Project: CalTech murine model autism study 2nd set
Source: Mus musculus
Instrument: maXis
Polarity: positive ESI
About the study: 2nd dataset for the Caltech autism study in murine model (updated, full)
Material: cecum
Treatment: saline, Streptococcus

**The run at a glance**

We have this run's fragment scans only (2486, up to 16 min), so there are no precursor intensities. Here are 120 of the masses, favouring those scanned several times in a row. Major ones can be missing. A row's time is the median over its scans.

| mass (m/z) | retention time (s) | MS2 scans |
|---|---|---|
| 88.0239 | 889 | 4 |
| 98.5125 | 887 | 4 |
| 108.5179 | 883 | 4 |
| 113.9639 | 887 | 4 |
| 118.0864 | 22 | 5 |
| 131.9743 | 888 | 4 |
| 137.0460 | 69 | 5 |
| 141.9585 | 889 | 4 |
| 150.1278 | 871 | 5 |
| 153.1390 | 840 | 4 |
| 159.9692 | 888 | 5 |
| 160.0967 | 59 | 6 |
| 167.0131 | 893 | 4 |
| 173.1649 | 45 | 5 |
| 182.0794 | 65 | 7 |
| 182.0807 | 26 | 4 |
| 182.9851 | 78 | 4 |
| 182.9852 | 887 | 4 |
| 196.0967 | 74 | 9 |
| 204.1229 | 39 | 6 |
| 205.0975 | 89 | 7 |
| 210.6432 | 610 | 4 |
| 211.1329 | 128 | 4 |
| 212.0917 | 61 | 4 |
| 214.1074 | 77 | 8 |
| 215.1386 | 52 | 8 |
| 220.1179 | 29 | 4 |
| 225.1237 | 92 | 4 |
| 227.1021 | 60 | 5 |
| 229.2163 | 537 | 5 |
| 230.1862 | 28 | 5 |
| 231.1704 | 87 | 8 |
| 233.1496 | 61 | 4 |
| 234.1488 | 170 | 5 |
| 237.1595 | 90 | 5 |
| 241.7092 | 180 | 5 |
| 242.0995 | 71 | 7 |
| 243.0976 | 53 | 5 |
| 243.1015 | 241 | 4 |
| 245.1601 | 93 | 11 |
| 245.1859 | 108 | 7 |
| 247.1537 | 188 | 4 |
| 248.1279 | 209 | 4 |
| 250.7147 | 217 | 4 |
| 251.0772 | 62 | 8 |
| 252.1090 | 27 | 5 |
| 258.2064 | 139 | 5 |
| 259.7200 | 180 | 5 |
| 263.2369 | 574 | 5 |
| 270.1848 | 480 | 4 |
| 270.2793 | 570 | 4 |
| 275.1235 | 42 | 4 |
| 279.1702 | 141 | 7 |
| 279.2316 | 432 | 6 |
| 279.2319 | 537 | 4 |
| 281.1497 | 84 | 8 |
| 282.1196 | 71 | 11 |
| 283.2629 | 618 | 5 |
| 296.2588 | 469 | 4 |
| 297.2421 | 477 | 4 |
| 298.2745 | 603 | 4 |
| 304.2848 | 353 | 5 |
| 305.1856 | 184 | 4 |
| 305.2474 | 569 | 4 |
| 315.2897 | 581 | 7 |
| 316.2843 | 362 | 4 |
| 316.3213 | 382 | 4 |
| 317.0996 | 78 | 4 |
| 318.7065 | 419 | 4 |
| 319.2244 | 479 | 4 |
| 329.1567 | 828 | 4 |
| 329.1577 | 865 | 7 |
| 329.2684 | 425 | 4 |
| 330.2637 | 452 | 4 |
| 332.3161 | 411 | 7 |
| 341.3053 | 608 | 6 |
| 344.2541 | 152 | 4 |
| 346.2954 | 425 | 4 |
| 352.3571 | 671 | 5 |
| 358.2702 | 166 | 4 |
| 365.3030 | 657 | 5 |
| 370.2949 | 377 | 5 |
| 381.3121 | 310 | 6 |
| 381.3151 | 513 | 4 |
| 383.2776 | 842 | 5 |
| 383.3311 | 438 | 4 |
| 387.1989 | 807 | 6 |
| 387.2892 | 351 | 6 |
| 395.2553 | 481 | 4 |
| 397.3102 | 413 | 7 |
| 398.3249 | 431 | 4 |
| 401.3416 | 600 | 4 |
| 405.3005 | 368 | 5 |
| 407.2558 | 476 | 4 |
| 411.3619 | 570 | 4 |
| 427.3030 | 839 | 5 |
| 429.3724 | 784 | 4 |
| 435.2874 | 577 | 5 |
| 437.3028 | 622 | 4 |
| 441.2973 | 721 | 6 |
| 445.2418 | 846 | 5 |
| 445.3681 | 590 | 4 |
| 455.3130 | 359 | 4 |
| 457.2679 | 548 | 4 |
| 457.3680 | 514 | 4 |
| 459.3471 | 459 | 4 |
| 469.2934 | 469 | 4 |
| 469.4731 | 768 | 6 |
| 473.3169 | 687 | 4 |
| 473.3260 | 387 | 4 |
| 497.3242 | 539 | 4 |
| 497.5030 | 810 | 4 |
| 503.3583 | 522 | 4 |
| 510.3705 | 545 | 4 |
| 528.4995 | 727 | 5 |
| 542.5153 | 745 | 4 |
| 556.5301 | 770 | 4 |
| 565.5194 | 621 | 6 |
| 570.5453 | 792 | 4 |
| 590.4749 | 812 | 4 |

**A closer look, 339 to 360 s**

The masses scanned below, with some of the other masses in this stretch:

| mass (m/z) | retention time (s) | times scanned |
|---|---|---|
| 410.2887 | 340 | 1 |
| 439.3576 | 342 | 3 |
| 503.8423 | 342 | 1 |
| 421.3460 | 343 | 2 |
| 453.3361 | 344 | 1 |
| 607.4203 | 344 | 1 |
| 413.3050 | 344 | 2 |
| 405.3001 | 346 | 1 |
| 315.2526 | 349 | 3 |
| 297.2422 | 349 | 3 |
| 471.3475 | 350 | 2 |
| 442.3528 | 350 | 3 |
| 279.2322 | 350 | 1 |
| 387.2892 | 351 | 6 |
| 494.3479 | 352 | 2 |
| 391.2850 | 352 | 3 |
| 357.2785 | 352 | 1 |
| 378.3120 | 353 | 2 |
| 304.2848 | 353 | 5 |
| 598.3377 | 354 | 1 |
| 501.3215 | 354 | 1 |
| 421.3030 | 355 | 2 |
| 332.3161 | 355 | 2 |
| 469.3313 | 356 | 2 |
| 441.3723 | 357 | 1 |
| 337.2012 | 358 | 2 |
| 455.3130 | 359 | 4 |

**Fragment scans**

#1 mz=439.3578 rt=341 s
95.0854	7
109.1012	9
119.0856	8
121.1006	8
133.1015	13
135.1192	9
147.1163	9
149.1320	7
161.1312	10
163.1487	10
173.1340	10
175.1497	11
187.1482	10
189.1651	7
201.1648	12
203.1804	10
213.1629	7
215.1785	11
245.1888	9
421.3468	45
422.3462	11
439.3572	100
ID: Ion formula C30H47O2+; adduct and structure open.
Fragment ions: 95.0854 C7H11+ | 109.1012 C8H13+ | 119.0856 C9H11+ | 121.1006 C9H13+ | 133.1015 C10H13+ | 147.1163 C11H15+ | 149.1320 C11H17+ | 163.1487 C12H19+ | 173.1340 C13H17+ | 175.1497 C13H19+ | 187.1482 C14H19+ | 189.1651 C14H21+ | 201.1648 C15H21+ | 203.1804 C15H23+ | 213.1629 C16H21+ | 215.1785 C16H23+ | 245.1888 C17H25O+ loss of C13H22O | 421.3468 C30H45O+ loss of H2O | 439.3572 C30H47O2+ precursor

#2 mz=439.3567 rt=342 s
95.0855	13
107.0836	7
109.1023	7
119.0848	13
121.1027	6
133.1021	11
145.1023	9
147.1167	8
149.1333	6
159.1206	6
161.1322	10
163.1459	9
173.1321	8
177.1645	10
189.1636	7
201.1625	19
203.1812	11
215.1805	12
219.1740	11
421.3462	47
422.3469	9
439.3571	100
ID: Ion formula C30H47O2+; adduct and structure open.
Fragment ions: 95.0855 C7H11+ | 109.1023 C8H13+ | 119.0848 C9H11+ | 133.1021 C10H13+ | 145.1023 C11H13+ | 147.1167 C11H15+ | 149.1333 C11H17+ | 161.1322 C12H17+ | 173.1321 C13H17+ | 177.1645 C13H21+ | 189.1636 C14H21+ | 201.1625 C15H21+ | 203.1812 C15H23+ | 215.1805 C16H23+ | 219.1740 C15H23O+ | 421.3462 C30H45O+ loss of H2O | 439.3571 C30H47O2+ precursor

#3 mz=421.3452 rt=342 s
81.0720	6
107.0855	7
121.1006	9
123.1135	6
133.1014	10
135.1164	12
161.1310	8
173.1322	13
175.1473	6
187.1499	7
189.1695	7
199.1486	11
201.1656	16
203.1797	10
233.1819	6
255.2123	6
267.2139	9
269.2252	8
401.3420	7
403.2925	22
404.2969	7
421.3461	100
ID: Ion formula probably C30H45O+. Another ion of the same compound would help confirm this.
Fragment ions: 107.0855 C8H11+ | 121.1006 C9H13+ | 133.1014 C10H13+ | 135.1164 C10H15+ | 173.1322 C13H17+ | 175.1473 C13H19+ | 187.1499 C14H19+ | 199.1486 C15H19+ | 201.1656 C15H21+ | 203.1797 C15H23+ | 255.2123 C19H27+ loss of C11H18O | 269.2252 C20H29+ loss of C10H16O | 421.3461 C30H45O+ precursor

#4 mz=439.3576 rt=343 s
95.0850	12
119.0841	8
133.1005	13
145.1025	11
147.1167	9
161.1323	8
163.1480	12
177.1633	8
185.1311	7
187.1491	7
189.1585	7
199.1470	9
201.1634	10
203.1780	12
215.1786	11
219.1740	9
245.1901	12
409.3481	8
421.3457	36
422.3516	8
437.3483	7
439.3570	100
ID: Ion formula C30H47O2+; adduct and structure open.
Fragment ions: 95.0850 C7H11+ | 133.1005 C10H13+ | 145.1025 C11H13+ | 147.1167 C11H15+ | 161.1323 C12H17+ | 163.1480 C12H19+ | 177.1633 C13H21+ | 187.1491 C14H19+ | 199.1470 C15H19+ | 201.1634 C15H21+ | 215.1786 C16H23+ | 219.1740 C15H23O+ | 245.1901 C17H25O+ loss of C13H22O | 409.3481 C29H45O+ loss of CH2O | 421.3457 C30H45O+ loss of H2O | 439.3570 C30H47O2+ precursor

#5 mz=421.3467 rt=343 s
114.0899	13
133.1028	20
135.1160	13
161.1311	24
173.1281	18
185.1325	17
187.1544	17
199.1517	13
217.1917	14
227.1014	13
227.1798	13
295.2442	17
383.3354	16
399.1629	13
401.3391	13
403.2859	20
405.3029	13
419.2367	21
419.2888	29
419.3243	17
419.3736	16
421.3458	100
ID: Ion formula probably C30H45O+.

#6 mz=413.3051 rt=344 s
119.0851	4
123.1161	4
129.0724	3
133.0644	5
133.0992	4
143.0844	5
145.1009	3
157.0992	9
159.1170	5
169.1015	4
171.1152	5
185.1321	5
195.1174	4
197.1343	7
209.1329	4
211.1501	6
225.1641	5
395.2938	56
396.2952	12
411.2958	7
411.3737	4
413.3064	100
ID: Ion formula C27H41O3+; adduct and structure open. Likely class: Steroids and steroid derivatives.
Ranked candidates for C27H40O3 [M+H]+: Calcipotriol, C=C1C(=CC=C2CCCC3(C)C2CCC3C(C)C=CC(O)C2CC2)CC(O)CC1O 0.24 | CC(=O)C(C)C=CC(C)C1CCC2C(C=CC3=C(C)C(O)CC(O)C3)=CCCC21C 0.05 | CCC(C)C=CC(C)C1CCC2C34C=CC5(CC(O)CCC5(C)C3=CCC12C)OO4 0.04 | other 0.67
Fragment ions: 119.0851 C9H11+ | 123.1161 C9H15+ | 133.0644 C9H9O+ | 145.1009 C11H13+ | 159.1170 C12H15+ | 169.1015 C13H13+ | 185.1321 C14H17+ | 195.1174 C15H15+ | 197.1343 C15H17+ | 209.1329 C16H17+ | 211.1501 C16H19+ | 225.1641 C17H21+ loss of C10H20O3 | 395.2938 C27H39O2+ loss of H2O | 413.3064 C27H41O3+ precursor

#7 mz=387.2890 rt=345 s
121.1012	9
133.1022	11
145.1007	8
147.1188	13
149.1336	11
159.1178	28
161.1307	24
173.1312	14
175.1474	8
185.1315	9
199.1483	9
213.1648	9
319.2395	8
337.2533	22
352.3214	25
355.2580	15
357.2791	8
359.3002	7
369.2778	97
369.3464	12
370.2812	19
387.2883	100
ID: Tentatively COC(=O)CCC(C)C1CCC2C3C(O)C(O)C4CC(O)CCC4(C)C3CCC12C or a related isomer (C25H42O5, [M+H-2H2O]+). Likely class: Steroids and steroid derivatives.
Ranked candidates: COC(=O)CCC(C)C1CCC2C3C(O)C(O)C4CC(O)CCC4(C)C3CCC12C as [M+H-2H2O]+ 0.07 | COC(=O)CCC(C)C1CCC2C3C(=O)CC4CC=CCC4(C)C3CCC12C as [M+H]+ 0.03 | other 0.90
Fragment ions: 121.1012 C9H13+ | 133.1022 C10H13+ | 145.1007 C11H13+ | 149.1336 C11H17+ | 159.1178 C12H15+ | 175.1474 C13H19+ | 185.1315 C14H17+ | 199.1483 C15H19+ loss of C10H20O3 | 213.1648 C16H21+ loss of C9H18O3 | 337.2533 C24H33O+ | 357.2791 C24H37O2+ loss of CH2O | 369.2778 C25H37O2+ loss of H2O | 387.2883 C25H39O3+ precursor

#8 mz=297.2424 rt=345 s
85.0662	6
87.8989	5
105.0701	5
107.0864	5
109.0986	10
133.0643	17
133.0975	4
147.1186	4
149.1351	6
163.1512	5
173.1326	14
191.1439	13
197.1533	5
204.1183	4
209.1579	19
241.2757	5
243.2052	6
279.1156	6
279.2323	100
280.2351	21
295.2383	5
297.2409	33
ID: Ion formula C18H33O3+; adduct and structure open. Possibly formed in the source.
Fragment ions: 85.0662 C5H9O+ | 105.0701 C8H9+ | 107.0864 C8H11+ loss of C10H22O3 | 133.0643 C9H9O+ | 197.1533 C12H21O2+ loss of C6H12O | 279.2323 C18H31O2+ loss of H2O | 297.2409 C18H33O3+ precursor

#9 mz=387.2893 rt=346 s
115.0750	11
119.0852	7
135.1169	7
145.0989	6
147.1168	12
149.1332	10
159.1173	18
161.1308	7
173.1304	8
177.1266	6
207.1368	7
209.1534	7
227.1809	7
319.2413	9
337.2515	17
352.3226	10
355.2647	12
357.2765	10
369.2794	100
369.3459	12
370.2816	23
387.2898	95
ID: Ion formula C25H39O3+; adduct and structure open. Likely class: Steroids and steroid derivatives.
Fragment ions: 115.0750 C6H11O2+ | 119.0852 C9H11+ | 135.1169 C10H15+ | 147.1168 C11H15+ | 149.1332 C11H17+ | 159.1173 C12H15+ | 177.1266 C12H17O+ | 207.1368 C13H19O2+ loss of C12H20O | 209.1534 C13H21O2+ loss of C12H18O | 227.1809 C17H23+ loss of C8H16O3 | 319.2413 C24H31+ | 337.2515 C24H33O+ | 355.2647 C24H35O2+ loss of CH4O | 369.2794 C25H37O2+ loss of H2O | 387.2898 C25H39O3+ precursor

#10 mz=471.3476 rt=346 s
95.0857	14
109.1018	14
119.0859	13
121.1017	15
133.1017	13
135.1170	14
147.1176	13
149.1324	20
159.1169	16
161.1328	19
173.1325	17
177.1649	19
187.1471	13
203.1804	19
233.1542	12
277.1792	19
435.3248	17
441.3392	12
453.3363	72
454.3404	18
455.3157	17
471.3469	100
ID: Ion formula C30H47O4+; adduct and structure open.
Fragment ions: 95.0857 C7H11+ | 109.1018 C8H13+ | 119.0859 C9H11+ | 121.1017 C9H13+ | 133.1017 C10H13+ | 135.1170 C10H15+ | 147.1176 C11H15+ | 149.1324 C11H17+ | 159.1169 C12H15+ | 161.1328 C12H17+ | 173.1325 C13H17+ | 177.1649 C13H21+ | 187.1471 C14H19+ | 203.1804 C15H23+ | 233.1542 C15H21O2+ | 277.1792 C17H25O3+ loss of C13H22O | 435.3248 C30H43O2+ loss of 2 H2O | 441.3392 C29H45O3+ loss of CH2O | 453.3363 C30H45O3+ loss of H2O | 455.3157 C29H43O4+ loss of CH4 | 471.3469 C30H47O4+ precursor

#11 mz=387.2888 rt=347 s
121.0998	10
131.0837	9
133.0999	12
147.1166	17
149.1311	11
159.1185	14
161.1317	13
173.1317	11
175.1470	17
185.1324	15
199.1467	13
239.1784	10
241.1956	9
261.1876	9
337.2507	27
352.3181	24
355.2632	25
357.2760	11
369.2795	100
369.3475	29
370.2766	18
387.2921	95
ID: Ion formula C25H39O3+; adduct and structure open. Likely class: Steroids and steroid derivatives. A better scan would help confirm this.
Ranked candidates for C25H38O3 [M+H]+: COC(=O)CCC(C)C1CCC2C3=CCC4CC(=O)CCC4(C)C3CCC21C 0.09 | COC(=O)CCC(C)C1CCC2C3CC(=O)C4CC=CCC4(C)C3CCC12C 0.04 | COC(=O)CCC(C)C1CCC2C3C(=O)CC4CC=CCC4(C)C3CCC12C 0.03 | other 0.84
Fragment ions: 147.1166 C11H15+ | 161.1317 C12H17+ | 173.1317 C13H17+ | 185.1324 C14H17+ | 239.1784 C18H23+ loss of C7H16O3 | 241.1956 C18H25+ loss of C7H14O3 | 337.2507 C24H33O+ | 355.2632 C24H35O2+ loss of CH4O | 369.2795 C25H37O2+ loss of H2O | 387.2921 C25H39O3+ precursor

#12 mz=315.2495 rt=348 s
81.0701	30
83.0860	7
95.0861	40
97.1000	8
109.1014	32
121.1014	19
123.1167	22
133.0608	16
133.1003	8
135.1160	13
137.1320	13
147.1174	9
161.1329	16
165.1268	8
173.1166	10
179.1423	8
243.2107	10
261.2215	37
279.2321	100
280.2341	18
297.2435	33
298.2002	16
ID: Small ions: 109.1014 C8H13+, 95.0861 C7H11+, 83.0860 C6H11+, 81.0701 C6H9+.

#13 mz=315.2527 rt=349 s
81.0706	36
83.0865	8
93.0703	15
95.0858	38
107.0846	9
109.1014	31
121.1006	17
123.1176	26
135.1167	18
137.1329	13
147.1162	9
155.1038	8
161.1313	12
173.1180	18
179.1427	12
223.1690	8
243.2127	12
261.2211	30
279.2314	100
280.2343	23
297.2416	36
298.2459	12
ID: Ion formula C18H35O4+; adduct and structure open.
Fragment ions: 81.0706 C6H9+ | 83.0865 C6H11+ | 93.0703 C7H9+ | 95.0858 C7H11+ | 107.0846 C8H11+ | 109.1014 C8H13+ | 121.1006 C9H13+ | 123.1176 C9H15+ loss of C9H20O4 | 135.1167 C10H15+ | 137.1329 C10H17+ loss of C8H18O4 | 147.1162 C11H15+ | 173.1180 C9H17O3+ loss of C9H18O | 243.2127 C18H27+ | 261.2211 C18H29O+ loss of 3 H2O | 279.2314 C18H31O2+ loss of 2 H2O | 297.2416 C18H33O3+ loss of H2O

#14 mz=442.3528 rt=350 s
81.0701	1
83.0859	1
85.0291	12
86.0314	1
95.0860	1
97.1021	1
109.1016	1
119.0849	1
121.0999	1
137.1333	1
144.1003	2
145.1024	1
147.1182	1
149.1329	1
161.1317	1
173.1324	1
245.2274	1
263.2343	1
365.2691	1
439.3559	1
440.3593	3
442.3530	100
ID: Ion formula C25H48NO5+; adduct and structure open. Likely class: Fatty Acyls.
Fragment ions: 81.0701 C6H9+ | 83.0859 C6H11+ | 85.0291 C4H5O2+ | 95.0860 C7H11+ | 97.1021 C7H13+ | 109.1016 C8H13+ | 119.0849 C9H11+ | 137.1333 C10H17+ | 147.1182 C11H15+ | 149.1329 C11H17+ | 161.1317 C12H17+ | 173.1324 C13H17+ | 365.2691 C22H37O4+ | 442.3530 C25H48NO5+ precursor

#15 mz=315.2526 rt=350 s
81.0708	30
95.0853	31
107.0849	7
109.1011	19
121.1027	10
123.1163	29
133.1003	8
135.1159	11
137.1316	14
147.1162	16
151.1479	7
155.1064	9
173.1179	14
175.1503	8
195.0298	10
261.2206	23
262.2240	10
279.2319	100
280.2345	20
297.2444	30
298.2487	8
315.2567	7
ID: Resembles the [M+H-H2O]+ spectrum of 1beta,3alpha,7alpha-Trihydroxy-5beta-cholan-24-oic Acid (CC(CCC(=O)O)C1CCC2C3C(O)CC4CC(O)CC(O)C4(C)C3CCC12C, m/z 391.2843); the precursor differs by -C6H4. Ion formula C18H35O4+. Treat the relationship as a lead only.
Fragment ions: 81.0708 C6H9+ | 95.0853 C7H11+ | 107.0849 C8H11+ | 109.1011 C8H13+ | 123.1163 C9H15+ loss of C9H20O4 | 133.1003 C10H13+ | 135.1159 C10H15+ | 137.1316 C10H17+ loss of C8H18O4 | 147.1162 C11H15+ | 151.1479 C11H19+ loss of C7H16O4 | 261.2206 C18H29O+ loss of 3 H2O | 279.2319 C18H31O2+ loss of 2 H2O | 297.2444 C18H33O3+ loss of H2O | 315.2567 C18H35O4+ precursor

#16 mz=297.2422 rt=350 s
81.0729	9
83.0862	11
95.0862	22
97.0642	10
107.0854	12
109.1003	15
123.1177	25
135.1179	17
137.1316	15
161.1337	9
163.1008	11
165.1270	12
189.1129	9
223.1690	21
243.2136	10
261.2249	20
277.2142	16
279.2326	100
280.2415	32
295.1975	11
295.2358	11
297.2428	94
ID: Ion formula C18H33O3+; adduct and structure open.
Fragment ions: 83.0862 C6H11+ | 95.0862 C7H11+ | 97.0642 C6H9O+ | 107.0854 C8H11+ loss of C10H22O3 | 109.1003 C8H13+ loss of C10H20O3 | 123.1177 C9H15+ loss of C9H18O3 | 135.1179 C10H15+ loss of C8H18O3 | 137.1316 C10H17+ loss of C8H16O3 | 161.1337 C12H17+ | 165.1270 C11H17O+ loss of C7H16O2 | 223.1690 C14H23O2+ loss of C4H10O | 279.2326 C18H31O2+ loss of H2O

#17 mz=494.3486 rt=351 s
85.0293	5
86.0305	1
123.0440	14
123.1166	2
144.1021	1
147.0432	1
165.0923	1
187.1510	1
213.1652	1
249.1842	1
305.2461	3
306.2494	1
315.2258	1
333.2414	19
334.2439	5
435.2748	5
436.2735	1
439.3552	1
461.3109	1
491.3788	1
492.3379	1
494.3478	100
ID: Ion formula probably C28H48NO6+. A better scan would help confirm this.
Fragment ions: 85.0293 C4H5O2+ | 123.0440 C7H7O2+ | 123.1166 C9H15+ | 144.1021 C7H14NO2+ | 147.0432 C9H7O2+ | 165.0923 C10H13O2+ | 213.1652 C16H21+ | 249.1842 C16H25O2+ | 305.2461 C20H33O2+ loss of C8H15NO4 | 333.2414 C21H33O3+ loss of C7H15NO3 | 435.2748 C25H39O6+ loss of C3H9N | 436.2735 C24H38NO6+ loss of C4H10 | 494.3478 C28H48NO6+ precursor

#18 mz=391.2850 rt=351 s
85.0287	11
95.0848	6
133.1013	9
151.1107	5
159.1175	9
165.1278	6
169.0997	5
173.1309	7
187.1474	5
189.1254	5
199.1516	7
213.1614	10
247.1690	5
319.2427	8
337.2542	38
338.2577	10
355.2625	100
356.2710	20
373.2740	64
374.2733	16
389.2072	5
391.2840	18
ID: Formula C24H38O4, ion [M+H]+. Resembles 3a,7k-chenodeoxy-cholic-acid (CC(CCC(=O)O)C1CCC2C3C(=O)CC4CC(O)CCC4(C)C3CCC12C) but not peak for peak; possibly an isomer. Belongs to Lipids and lipid-like molecules / Steroids and steroid derivatives.
Fragment ions: 95.0848 C7H11+ | 159.1175 C12H15+ | 165.1278 C11H17O+ | 247.1690 C16H23O2+ loss of C8H16O2 | 319.2427 C24H31+ | 337.2542 C24H33O+ loss of 3 H2O | 355.2625 C24H35O2+ loss of 2 H2O | 356.2710 C24H36O2+• | 373.2740 C24H37O3+ loss of H2O | 391.2840 C24H39O4+ precursor

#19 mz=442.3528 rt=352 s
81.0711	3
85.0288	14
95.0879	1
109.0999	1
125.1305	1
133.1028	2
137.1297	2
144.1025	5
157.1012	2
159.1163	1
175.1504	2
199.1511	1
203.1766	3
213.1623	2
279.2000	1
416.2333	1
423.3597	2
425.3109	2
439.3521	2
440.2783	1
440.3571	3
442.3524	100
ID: [M+H]+ of CAR 18:1;O, C25H47NO5 (rule-based lipid annotation).
Fragment ions: 81.0711 C6H9+ | 85.0288 C4H5O2+ | 144.1025 C7H14NO2+ | 157.1012 C12H13+ | 159.1163 C12H15+ | 442.3524 C25H48NO5+ precursor

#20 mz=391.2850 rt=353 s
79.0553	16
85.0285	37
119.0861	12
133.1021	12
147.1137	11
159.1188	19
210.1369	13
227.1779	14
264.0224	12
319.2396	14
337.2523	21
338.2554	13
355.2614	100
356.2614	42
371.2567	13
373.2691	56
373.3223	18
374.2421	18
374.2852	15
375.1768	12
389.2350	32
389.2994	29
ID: Ion formula C24H39O4+; adduct and structure open.

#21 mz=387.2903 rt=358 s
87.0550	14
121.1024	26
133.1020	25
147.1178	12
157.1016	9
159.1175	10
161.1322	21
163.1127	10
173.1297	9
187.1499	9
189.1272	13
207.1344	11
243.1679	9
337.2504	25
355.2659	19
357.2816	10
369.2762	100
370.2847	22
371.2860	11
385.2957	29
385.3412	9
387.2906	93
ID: Ion formula C25H39O3+; adduct and structure open.

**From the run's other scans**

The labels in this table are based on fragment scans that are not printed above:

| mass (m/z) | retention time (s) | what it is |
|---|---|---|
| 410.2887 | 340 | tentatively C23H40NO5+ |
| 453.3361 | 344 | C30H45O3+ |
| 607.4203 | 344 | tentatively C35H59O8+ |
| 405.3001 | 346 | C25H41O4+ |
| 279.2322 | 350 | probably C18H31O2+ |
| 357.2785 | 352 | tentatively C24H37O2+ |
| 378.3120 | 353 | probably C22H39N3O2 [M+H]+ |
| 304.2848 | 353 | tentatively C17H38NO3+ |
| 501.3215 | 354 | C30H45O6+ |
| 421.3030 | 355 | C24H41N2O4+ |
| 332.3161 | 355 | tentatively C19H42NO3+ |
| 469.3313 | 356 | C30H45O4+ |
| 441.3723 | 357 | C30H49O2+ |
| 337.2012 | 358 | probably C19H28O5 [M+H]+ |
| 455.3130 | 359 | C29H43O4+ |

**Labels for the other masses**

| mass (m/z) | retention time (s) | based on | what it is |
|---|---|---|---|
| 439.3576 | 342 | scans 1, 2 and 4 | C30H47O2+ |
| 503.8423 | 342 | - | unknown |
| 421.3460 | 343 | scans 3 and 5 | tentatively C30H45O+ |
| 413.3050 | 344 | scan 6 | C27H41O3+ |
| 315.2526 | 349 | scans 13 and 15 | C18H35O4+ |
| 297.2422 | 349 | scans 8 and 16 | C18H33O3+ |
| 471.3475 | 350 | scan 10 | C30H47O4+ |
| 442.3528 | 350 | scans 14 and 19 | CAR 18:1;O, C25H47NO5 [M+H]+ |
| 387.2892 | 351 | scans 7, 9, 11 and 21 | tentatively COC(=O)CCC(C)C1CCC2C3C(O)C(O)C4CC(O)CCC4(C)C3CCC12C or an isomer, C25H42O5 [M+H-2H2O]+ |
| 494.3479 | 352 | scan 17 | tentatively C28H48NO6+ |
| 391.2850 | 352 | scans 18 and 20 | tentatively 3a,7k-chenodeoxy-cholic-acid or an isomer, C24H38O4 [M+H]+ |
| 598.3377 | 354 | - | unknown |